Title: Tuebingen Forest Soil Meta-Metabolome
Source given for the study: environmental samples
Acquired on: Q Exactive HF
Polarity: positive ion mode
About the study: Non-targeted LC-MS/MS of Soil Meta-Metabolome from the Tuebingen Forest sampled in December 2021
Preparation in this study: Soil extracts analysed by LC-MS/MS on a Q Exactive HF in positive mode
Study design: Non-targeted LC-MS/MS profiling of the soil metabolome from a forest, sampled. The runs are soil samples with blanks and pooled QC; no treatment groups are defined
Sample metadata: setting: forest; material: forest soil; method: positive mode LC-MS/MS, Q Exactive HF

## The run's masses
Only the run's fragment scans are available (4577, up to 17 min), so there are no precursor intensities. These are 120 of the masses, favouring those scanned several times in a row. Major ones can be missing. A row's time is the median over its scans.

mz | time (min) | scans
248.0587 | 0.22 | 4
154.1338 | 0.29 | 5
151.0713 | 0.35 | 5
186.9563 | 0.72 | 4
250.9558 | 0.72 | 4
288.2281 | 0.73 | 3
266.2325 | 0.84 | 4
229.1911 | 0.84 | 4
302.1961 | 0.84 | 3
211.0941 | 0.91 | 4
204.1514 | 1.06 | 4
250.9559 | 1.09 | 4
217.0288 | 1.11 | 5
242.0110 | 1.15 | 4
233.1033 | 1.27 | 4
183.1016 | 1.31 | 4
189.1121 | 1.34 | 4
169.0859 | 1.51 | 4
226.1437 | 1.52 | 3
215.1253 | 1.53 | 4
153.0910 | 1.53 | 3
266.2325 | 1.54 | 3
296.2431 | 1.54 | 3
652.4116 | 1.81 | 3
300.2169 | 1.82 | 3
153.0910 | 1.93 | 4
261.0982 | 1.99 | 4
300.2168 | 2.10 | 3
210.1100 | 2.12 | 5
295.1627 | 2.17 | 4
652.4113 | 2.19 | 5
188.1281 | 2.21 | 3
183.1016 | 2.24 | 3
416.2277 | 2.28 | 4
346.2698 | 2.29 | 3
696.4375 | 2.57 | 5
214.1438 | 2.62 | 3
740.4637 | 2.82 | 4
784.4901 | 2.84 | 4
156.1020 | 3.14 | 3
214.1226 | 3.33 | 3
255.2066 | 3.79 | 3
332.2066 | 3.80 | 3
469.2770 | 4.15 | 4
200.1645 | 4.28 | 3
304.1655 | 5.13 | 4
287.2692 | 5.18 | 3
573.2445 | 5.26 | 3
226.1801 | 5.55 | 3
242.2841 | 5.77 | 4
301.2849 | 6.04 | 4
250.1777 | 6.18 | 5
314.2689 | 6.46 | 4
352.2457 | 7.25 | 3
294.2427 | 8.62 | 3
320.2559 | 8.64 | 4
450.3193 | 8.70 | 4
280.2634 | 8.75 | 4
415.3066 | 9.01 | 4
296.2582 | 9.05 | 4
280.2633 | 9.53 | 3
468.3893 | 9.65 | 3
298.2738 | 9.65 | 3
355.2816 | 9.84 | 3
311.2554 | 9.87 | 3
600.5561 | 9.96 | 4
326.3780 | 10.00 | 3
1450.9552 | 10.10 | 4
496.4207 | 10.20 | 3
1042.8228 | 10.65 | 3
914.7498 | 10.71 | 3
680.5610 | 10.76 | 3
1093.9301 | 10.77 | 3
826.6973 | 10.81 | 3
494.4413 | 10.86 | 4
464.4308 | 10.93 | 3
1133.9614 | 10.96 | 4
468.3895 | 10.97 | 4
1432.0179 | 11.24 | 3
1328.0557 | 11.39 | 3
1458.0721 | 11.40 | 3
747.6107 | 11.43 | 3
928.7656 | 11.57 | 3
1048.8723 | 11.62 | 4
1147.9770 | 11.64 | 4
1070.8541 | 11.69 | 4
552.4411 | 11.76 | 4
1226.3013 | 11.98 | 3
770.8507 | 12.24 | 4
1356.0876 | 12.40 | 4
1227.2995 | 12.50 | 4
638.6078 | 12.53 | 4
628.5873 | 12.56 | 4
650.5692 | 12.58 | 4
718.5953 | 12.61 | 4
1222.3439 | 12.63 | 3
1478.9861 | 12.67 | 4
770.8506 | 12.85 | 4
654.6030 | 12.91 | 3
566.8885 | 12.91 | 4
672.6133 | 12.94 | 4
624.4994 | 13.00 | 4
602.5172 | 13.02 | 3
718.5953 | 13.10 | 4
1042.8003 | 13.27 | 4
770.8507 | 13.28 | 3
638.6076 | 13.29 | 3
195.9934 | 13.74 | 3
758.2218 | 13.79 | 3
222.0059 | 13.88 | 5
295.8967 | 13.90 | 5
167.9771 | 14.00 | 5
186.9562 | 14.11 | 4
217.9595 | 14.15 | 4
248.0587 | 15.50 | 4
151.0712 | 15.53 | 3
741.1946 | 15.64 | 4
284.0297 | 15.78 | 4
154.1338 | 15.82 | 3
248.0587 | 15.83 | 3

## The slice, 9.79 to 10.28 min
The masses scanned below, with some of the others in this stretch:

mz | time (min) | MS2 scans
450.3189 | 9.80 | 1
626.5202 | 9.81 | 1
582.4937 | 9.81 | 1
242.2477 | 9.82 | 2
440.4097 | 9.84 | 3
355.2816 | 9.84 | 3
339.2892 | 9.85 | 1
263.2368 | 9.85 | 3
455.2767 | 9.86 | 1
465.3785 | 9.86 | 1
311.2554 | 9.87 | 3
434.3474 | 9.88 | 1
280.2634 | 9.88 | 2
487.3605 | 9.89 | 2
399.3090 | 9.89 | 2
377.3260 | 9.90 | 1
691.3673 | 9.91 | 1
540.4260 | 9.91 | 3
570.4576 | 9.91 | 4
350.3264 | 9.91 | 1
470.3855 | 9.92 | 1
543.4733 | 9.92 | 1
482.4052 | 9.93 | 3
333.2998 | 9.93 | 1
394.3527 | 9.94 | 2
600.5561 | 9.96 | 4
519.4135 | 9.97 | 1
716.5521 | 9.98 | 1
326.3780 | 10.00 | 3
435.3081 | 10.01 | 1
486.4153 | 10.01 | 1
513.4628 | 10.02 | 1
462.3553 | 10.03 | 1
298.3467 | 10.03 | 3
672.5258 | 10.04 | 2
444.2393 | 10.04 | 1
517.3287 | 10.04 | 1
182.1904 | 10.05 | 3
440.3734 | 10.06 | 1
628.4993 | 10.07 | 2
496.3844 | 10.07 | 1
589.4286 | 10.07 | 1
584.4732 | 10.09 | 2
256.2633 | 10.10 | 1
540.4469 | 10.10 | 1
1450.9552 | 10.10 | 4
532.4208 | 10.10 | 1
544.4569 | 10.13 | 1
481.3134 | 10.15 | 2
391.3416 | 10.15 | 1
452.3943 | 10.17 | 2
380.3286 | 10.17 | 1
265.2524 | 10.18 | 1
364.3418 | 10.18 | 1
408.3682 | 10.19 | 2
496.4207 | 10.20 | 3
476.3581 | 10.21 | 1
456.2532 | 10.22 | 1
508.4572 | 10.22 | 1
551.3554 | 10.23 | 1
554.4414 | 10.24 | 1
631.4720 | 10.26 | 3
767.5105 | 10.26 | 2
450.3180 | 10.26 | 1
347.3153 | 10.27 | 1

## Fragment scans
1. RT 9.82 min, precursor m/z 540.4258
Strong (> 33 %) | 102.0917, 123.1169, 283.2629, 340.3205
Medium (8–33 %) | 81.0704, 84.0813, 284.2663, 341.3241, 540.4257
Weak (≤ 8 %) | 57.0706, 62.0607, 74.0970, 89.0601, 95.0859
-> C31H58NO6+; most likely C31H57NO6 as [M+H]+. No structure assigned.

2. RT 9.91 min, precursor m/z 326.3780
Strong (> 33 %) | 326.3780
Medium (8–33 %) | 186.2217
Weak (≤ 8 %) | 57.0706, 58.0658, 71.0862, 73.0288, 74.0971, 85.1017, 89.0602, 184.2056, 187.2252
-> Didecyl-dimethylammonium, CCCCCCCCCC[N+](C)(C)CCCCCCCCCC or a close isomer (C22H48N, [M]+). Confidence 0.95. Likely class: Organonitrogen compounds.
Peak formulas, by exact mass: 326.3780 precursor; 186.2217 C12H28N+; 184.2056 C12H26N+; 85.1017 C6H13+; 74.0971 C4H12N+; 71.0862 C5H11+; 58.0658 C3H8N+; 57.0706 C4H9+

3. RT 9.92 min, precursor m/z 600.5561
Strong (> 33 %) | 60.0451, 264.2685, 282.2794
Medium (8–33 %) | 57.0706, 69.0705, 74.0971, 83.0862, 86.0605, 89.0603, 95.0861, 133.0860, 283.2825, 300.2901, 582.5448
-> C36H74NO5+; most likely C36H73NO5 as [M+H]+. No structure assigned. Confidence 0.97.
Peak formulas, by exact mass: 300.2901 C18H38NO2+; 282.2794 C18H36NO+; 264.2685 C18H34N+; 95.0861 C7H11+; 86.0605 C4H8NO+; 83.0862 C6H11+; 74.0971 C4H12N+; 69.0705 C5H9+; 60.0451 C2H6NO+; 57.0706 C4H9+

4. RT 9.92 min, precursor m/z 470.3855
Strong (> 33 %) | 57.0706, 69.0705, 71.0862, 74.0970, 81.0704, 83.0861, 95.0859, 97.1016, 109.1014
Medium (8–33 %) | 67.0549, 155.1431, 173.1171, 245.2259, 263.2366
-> Small ions: 155.1431 C10H19O+, 109.1014 C8H13+, 97.1016 C7H13+, 95.0859 C7H11+, 83.0861 C6H11+, 81.0704 C6H9+, 74.0970 C4H12N+, 71.0862 C5H11+, 69.0705 C5H9+, 67.0549 C5H7+. No confident formula. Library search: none.

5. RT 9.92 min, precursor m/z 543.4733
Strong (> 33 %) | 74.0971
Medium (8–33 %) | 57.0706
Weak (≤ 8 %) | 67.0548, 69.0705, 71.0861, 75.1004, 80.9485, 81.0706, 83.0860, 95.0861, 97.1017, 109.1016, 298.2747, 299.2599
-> Ranked ion formulas (unconfirmed): C31H63N2O5+, score 0.77. Under C31H63N2O5+: fragment formulas: 74.0971 C4H12N+, 57.0706 C4H9+. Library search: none.

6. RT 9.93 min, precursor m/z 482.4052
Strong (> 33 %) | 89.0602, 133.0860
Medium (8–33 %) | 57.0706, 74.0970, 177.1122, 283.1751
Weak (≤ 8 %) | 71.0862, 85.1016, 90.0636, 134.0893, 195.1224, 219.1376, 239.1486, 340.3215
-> C25H56NO7+; most likely C25H52O7 as [M+NH4]+. No structure assigned. Confidence 0.93. Likely class: Organooxygen compounds.
Possible structures for C25H52O7 [M+NH4]+ (probability): CCCCCCCCCCCCCOCCOCCOCCOCCOCCOCCO 21%; CCCCCCCCCCCC(C)OCCOCCOCCOCCOCCOCCO (in silico) 12%; CC(C)CCCCCCCCCCOCCOCCOCCOCCOCCOCCO 3%; something else 64%
Peak formulas, by exact mass: 283.1751 C12H27O7+; 85.1016 C6H13+; 71.0862 C5H11+; 57.0706 C4H9+

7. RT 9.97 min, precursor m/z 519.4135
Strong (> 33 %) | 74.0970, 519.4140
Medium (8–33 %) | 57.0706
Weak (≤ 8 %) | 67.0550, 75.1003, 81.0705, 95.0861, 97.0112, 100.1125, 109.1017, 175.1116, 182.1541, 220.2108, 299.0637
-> Small ions: 81.0705 C6H9+, 74.0970 C4H12N+. No confident formula. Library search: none.

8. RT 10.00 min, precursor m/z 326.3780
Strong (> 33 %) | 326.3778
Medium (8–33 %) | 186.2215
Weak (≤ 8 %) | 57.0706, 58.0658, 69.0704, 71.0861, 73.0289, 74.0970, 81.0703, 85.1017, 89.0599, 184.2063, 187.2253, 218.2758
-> Didecyl-dimethylammonium, CCCCCCCCCC[N+](C)(C)CCCCCCCCCC or a close isomer (C22H48N, [M]+). Confidence 0.94. Likely class: Organonitrogen compounds.
Peak formulas, by exact mass: 326.3778 precursor; 186.2215 C12H28N+; 184.2063 C12H26N+; 85.1017 C6H13+; 74.0970 C4H12N+; 71.0861 C5H11+; 69.0704 C5H9+; 58.0658 C3H8N+; 57.0706 C4H9+

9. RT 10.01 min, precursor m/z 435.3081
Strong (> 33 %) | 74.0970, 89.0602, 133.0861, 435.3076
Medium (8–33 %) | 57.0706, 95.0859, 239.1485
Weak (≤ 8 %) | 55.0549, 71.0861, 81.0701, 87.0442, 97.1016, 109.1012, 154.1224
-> The ion is C24H44NaO5+. This ion alone may not settle the call. Confidence 0.96.
Peak formulas, by exact mass: 435.3076 precursor; 109.1012 C8H13+; 97.1016 C7H13+; 95.0859 C7H11+; 87.0442 C4H7O2+; 81.0701 C6H9+; 71.0861 C5H11+; 57.0706 C4H9+; 55.0549 C4H7+

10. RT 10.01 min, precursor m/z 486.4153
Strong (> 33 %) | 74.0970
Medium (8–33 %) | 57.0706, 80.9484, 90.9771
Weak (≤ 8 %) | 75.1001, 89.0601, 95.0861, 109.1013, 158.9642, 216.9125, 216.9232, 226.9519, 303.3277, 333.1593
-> Small ions: 74.0970 C4H12N+. Ranked ion formulas (unconfirmed): C28H56NO5+, score 0.50. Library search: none.

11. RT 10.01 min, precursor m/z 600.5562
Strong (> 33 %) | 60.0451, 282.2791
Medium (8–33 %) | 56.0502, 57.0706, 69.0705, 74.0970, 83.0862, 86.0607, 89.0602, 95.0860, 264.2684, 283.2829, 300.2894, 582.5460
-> C36H74NO5+; most likely C36H73NO5 as [M+H]+. No structure assigned. Confidence 0.97.
Peak formulas, by exact mass: 582.5460 C36H72NO4+; 95.0860 C7H11+; 86.0607 C4H8NO+; 83.0862 C6H11+; 74.0970 C4H12N+; 69.0705 C5H9+; 60.0451 C2H6NO+; 57.0706 C4H9+; 56.0502 C3H6N+

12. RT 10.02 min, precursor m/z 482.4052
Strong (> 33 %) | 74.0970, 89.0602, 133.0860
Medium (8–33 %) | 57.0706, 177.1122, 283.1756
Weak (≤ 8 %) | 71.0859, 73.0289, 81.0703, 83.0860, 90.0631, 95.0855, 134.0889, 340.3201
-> The ion is C25H56NO7+. Confidence 0.95. Likely class: Organooxygen compounds.
Peak formulas, by exact mass: 283.1756 C12H27O7+; 57.0706 C4H9+

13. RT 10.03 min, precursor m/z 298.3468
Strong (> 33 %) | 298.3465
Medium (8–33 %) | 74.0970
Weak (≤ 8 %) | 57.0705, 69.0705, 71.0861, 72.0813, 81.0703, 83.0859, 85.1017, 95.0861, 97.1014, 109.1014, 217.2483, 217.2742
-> The ion is C20H44N+. Confidence 1.00. Likely class: Organonitrogen compounds.
Peak formulas, by exact mass: 298.3465 precursor; 97.1014 C7H13+; 85.1017 C6H13+; 83.0859 C6H11+; 74.0970 C4H12N+; 72.0813 C4H10N+; 71.0861 C5H11+; 69.0705 C5H9+; 57.0705 C4H9+

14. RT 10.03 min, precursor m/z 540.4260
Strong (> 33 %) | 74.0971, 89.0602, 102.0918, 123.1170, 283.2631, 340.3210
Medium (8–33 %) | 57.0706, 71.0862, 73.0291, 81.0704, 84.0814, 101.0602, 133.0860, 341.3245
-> Tentative composition C31H58NO6+. Confidence 0.56.
Peak formulas, by exact mass: 283.2631 C18H35O2+; 123.1170 C9H15+; 102.0918 C5H12NO+; 101.0602 C5H9O2+; 84.0814 C5H10N+; 81.0704 C6H9+; 74.0971 C4H12N+; 73.0291 C3H5O2+; 71.0862 C5H11+; 57.0706 C4H9+

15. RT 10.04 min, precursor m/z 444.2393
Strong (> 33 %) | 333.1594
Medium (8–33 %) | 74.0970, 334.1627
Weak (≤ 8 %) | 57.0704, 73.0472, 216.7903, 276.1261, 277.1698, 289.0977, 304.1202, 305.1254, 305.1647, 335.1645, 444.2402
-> Small ions: 74.0970 C4H12N+. No confident formula. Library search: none.

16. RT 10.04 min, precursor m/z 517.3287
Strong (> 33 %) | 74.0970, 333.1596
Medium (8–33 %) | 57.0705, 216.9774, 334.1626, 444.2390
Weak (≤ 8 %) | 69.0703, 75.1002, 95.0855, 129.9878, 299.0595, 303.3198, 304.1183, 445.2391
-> Tentative composition C32H46NaO4+. This ion alone may not settle the call. Some main peaks are unassigned, so the spectrum may be mixed.

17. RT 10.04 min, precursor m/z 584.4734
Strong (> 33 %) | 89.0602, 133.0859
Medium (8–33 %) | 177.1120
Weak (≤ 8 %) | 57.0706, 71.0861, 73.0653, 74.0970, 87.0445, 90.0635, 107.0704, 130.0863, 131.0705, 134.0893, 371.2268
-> Tentatively CCCCCCCCCCCCCCOCCOCCOCCOCCOCCOCCOCCOCCO or a related isomer (C30H62O9, [M+NH4]+). Confidence 0.59. Likely class: Organooxygen compounds.
Peak formulas, by exact mass: 177.1120 C8H17O4+; 133.0859 C6H13O3+; 89.0602 C4H9O2+; 87.0445 C4H7O2+

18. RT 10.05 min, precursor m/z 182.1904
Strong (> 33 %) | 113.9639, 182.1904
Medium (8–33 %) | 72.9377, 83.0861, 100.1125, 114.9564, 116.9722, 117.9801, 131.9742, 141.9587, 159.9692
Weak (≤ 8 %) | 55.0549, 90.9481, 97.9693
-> Tentative composition C12H24N+.

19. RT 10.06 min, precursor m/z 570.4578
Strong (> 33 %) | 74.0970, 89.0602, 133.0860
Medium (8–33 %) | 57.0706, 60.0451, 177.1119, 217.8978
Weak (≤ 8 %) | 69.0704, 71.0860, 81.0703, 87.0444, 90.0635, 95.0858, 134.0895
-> Tentative composition C29H64NO9+. Confidence 0.83. Likely class: Organooxygen compounds.
Peak formulas, by exact mass: 177.1119 C8H17O4+; 133.0860 C6H13O3+; 95.0858 C7H11+; 89.0602 C4H9O2+; 87.0444 C4H7O2+; 81.0703 C6H9+; 71.0860 C5H11+; 57.0706 C4H9+

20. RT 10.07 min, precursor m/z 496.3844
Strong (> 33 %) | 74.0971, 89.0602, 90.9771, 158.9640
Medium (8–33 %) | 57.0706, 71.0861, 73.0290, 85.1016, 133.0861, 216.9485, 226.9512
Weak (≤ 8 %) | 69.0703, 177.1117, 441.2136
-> The ion is C25H54NO8+. Confidence 0.91.
Peak formulas, by exact mass: 133.0861 C6H13O3+; 89.0602 C4H9O2+; 85.1016 C6H13+; 73.0290 C3H5O2+; 71.0861 C5H11+; 69.0703 C5H9+; 57.0706 C4H9+

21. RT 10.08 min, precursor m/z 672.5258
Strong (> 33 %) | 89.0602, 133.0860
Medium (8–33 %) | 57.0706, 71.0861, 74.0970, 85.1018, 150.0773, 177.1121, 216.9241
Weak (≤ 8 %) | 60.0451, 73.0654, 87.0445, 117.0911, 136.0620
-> Tentative composition C34H74NO11+. Confidence 0.78. Likely class: Organooxygen compounds.
Peak formulas, by exact mass: 177.1121 C8H17O4+; 150.0773 C5H12NO4+; 133.0860 C6H13O3+; 117.0911 C6H13O2+; 89.0602 C4H9O2+; 87.0445 C4H7O2+; 85.1018 C6H13+; 73.0654 C4H9O+; 71.0861 C5H11+; 57.0706 C4H9+

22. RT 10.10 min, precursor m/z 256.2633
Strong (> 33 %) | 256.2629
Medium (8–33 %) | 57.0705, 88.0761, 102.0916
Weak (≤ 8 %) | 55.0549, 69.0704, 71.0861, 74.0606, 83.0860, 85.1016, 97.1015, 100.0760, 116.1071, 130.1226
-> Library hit: Palmitamide; C16H33NO; [M+H]+; C(CCCCCCCCCCC)CCCC(N)=O. Chain isomers are possible. (Lipids and lipid-like molecules > Fatty Acyls).
Peak formulas, by exact mass: 256.2629 precursor; 130.1226 C7H16NO+; 116.1071 C6H14NO+; 102.0916 C5H12NO+; 100.0760 C5H10NO+; 97.1015 C7H13+; 88.0761 C4H10NO+; 85.1016 C6H13+; 83.0860 C6H11+; 74.0606 C3H8NO+; 71.0861 C5H11+; 69.0704 C5H9+; 57.0705 C4H9+

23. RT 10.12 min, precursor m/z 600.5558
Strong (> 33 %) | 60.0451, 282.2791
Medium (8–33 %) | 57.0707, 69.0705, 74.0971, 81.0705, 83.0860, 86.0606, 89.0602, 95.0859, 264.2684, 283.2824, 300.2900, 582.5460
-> C36H74NO5+; most likely C36H73NO5 as [M+H]+. No structure assigned. Confidence 0.97.
Peak formulas, by exact mass: 582.5460 C36H72NO4+; 300.2900 C18H38NO2+; 95.0859 C7H11+; 86.0606 C4H8NO+; 83.0860 C6H11+; 81.0705 C6H9+; 74.0971 C4H12N+; 69.0705 C5H9+; 60.0451 C2H6NO+; 57.0707 C4H9+

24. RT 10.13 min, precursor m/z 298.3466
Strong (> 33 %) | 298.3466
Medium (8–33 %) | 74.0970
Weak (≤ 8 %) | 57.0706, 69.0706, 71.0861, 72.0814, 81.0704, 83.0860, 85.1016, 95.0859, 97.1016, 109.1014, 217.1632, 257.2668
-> The ion is C20H44N+. Confidence 1.00. Likely class: Organonitrogen compounds.
Peak formulas, by exact mass: 298.3466 precursor; 97.1016 C7H13+; 85.1016 C6H13+; 83.0860 C6H11+; 74.0970 C4H12N+; 72.0814 C4H10N+; 71.0861 C5H11+; 69.0706 C5H9+; 57.0706 C4H9+

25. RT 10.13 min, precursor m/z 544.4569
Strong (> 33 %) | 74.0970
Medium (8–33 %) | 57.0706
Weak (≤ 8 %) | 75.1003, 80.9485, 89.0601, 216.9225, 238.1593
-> Small ions: 74.0970 C4H12N+. Ranked ion formulas (unconfirmed): C31H62NO6+, score 0.80. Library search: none.

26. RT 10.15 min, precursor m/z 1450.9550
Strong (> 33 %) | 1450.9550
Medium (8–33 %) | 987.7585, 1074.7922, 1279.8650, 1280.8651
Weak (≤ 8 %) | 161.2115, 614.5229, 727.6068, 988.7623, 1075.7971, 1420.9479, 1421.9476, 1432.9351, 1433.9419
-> Neutral losses: CH2O to 1420.9479. No confident formula. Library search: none.

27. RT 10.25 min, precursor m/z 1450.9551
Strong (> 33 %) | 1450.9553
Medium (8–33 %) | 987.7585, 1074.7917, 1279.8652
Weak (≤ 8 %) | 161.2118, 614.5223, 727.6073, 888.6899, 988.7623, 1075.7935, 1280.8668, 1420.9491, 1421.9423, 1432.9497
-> Neutral losses: H2O to 1432.9497, CH2O to 1420.9491. No confident formula. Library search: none.

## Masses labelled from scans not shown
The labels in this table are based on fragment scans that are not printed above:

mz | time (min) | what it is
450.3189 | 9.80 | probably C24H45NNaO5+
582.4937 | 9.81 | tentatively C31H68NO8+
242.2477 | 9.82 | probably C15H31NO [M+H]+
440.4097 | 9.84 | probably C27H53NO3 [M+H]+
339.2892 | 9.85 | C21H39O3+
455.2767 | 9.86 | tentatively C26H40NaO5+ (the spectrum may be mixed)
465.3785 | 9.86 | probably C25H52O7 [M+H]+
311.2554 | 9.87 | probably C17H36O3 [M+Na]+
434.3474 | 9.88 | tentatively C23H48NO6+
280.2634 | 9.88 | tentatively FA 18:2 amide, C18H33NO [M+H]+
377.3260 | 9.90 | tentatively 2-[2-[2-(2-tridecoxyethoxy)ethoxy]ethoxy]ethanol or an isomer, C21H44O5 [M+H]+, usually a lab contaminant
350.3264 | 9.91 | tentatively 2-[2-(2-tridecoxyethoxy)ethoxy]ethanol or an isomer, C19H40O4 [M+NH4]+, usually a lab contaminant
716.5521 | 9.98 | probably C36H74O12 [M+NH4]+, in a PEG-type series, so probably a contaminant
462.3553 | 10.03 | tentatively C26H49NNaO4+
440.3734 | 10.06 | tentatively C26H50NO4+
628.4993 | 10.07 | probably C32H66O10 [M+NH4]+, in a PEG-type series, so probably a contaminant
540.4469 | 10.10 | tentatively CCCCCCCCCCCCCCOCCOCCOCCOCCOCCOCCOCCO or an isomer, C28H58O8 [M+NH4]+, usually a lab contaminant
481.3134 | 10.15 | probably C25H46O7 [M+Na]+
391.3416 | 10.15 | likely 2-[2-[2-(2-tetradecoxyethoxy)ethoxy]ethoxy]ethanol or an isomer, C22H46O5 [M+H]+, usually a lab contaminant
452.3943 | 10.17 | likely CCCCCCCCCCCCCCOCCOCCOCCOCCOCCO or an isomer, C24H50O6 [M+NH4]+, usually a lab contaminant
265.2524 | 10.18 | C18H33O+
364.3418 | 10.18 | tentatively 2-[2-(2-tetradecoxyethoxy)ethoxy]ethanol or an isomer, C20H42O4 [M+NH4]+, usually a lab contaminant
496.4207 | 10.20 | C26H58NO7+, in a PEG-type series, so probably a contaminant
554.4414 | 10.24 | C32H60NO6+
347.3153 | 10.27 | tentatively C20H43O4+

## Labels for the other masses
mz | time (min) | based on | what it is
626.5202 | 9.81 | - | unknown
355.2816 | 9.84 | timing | probably [M+Na]+ of the molecule that gives 350.3264 (tentatively 2-[2-(2-tridecoxyethoxy)ethoxy]ethanol or an isomer), usually a lab contaminant
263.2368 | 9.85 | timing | probably [M+H-NH3]+ of the molecule that gives 280.2634 (tentatively FA 18:2 amide)
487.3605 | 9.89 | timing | probably [M+Na]+ of the molecule that gives 465.3785 (C25H52O7)
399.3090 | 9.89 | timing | probably [M+Na]+ of the molecule that gives 377.3260 (C21H44O5), usually a lab contaminant
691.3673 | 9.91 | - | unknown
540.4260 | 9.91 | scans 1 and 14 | probably C31H57NO6 [M+H]+
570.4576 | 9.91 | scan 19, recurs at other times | tentatively C29H64NO9+ (perhaps background, or a peak's tail)
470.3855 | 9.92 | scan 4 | unknown
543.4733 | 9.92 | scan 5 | unknown
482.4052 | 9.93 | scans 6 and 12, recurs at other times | probably C25H52O7 [M+NH4]+ (perhaps background, or a peak's tail)
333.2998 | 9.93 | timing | probably [M+H]+ of the molecule that gives 350.3264 (tentatively 2-[2-(2-tridecoxyethoxy)ethoxy]ethanol or an isomer), usually a lab contaminant
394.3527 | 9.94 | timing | probably [M+NH4]+ of the molecule that gives 377.3260 (C21H44O5), usually a lab contaminant
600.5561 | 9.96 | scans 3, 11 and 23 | probably C36H73NO5 [M+H]+
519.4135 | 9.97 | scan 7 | unknown
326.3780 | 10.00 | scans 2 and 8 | Didecyl-dimethylammonium or an isomer, C22H48N [M]+, usually a lab contaminant
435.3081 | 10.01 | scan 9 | probably C24H44NaO5+
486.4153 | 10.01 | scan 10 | unknown
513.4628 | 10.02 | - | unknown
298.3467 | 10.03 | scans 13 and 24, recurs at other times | C20H44N+ (perhaps background, or a peak's tail)
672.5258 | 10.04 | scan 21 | tentatively C34H74NO11+, in a PEG-type series, so probably a contaminant
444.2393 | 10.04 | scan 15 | unknown
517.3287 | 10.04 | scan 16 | tentatively C32H46NaO4+ (the spectrum may be mixed)
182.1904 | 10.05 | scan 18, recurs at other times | tentatively C12H24N+ (perhaps background, or a peak's tail)
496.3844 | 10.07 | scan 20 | C25H54NO8+
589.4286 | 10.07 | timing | probably [M+Na]+ of the molecule that gives 584.4732 (tentatively CCCCCCCCCCCCCCOCCOCCOCCOCCOCCOCCOCCOCCO or an isomer), usually a lab contaminant
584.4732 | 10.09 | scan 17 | tentatively CCCCCCCCCCCCCCOCCOCCOCCOCCOCCOCCOCCOCCO or an isomer, C30H62O9 [M+NH4]+, usually a lab contaminant
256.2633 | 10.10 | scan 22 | putatively Palmitamide or an isomer, C16H33NO [M+H]+, usually a lab contaminant
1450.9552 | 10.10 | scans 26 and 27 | unknown
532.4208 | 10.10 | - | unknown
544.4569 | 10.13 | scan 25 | unknown
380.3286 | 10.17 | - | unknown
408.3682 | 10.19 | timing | probably [M+NH4]+ of the molecule that gives 391.3416 (C22H46O5), usually a lab contaminant
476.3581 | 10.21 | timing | probably [M+NH4]+ of the molecule that gives 481.3134 (C25H46O7)
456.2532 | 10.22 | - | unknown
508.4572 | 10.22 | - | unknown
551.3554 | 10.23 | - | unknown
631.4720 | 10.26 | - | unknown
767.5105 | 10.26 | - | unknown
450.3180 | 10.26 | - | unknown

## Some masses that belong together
- At 9.86 min, 2 masses probably come from one molecule, C25H52O7: 465.3785 [M+H]+ and 487.3605 [M+Na]+.
- At 9.88 min, 2 masses probably come from one molecule, tentatively FA 18:2 amide (C18H33NO): 280.2634 [M+H]+ and 263.2368 [M+H-NH3]+.
- At 9.90 min, 3 masses probably come from one molecule, tentatively 2-[2-[2-(2-tridecoxyethoxy)ethoxy]ethoxy]ethanol or an isomer (C21H44O5), usually a lab contaminant: 377.3260 [M+H]+, 399.3090 [M+Na]+ and 394.3527 [M+NH4]+.
- At 9.91 min, 3 masses probably come from one molecule, tentatively 2-[2-(2-tridecoxyethoxy)ethoxy]ethanol or an isomer (C19H40O4), usually a lab contaminant: 350.3264 [M+NH4]+, 333.2998 [M+H]+ and 355.2816 [M+Na]+.
- At 10.09 min, 2 masses probably come from one molecule, tentatively CCCCCCCCCCCCCCOCCOCCOCCOCCOCCOCCOCCOCCO or an isomer (C30H62O9), usually a lab contaminant: 584.4732 [M+NH4]+ and 589.4286 [M+Na]+.
- At 10.15 min, 2 masses probably come from one molecule, C25H46O7: 481.3134 [M+Na]+ and 476.3581 [M+NH4]+.
- At 10.15 min, 2 masses probably come from one molecule, likely 2-[2-[2-(2-tetradecoxyethoxy)ethoxy]ethoxy]ethanol or an isomer (C22H46O5), usually a lab contaminant: 391.3416 [M+H]+ and 408.3682 [M+NH4]+.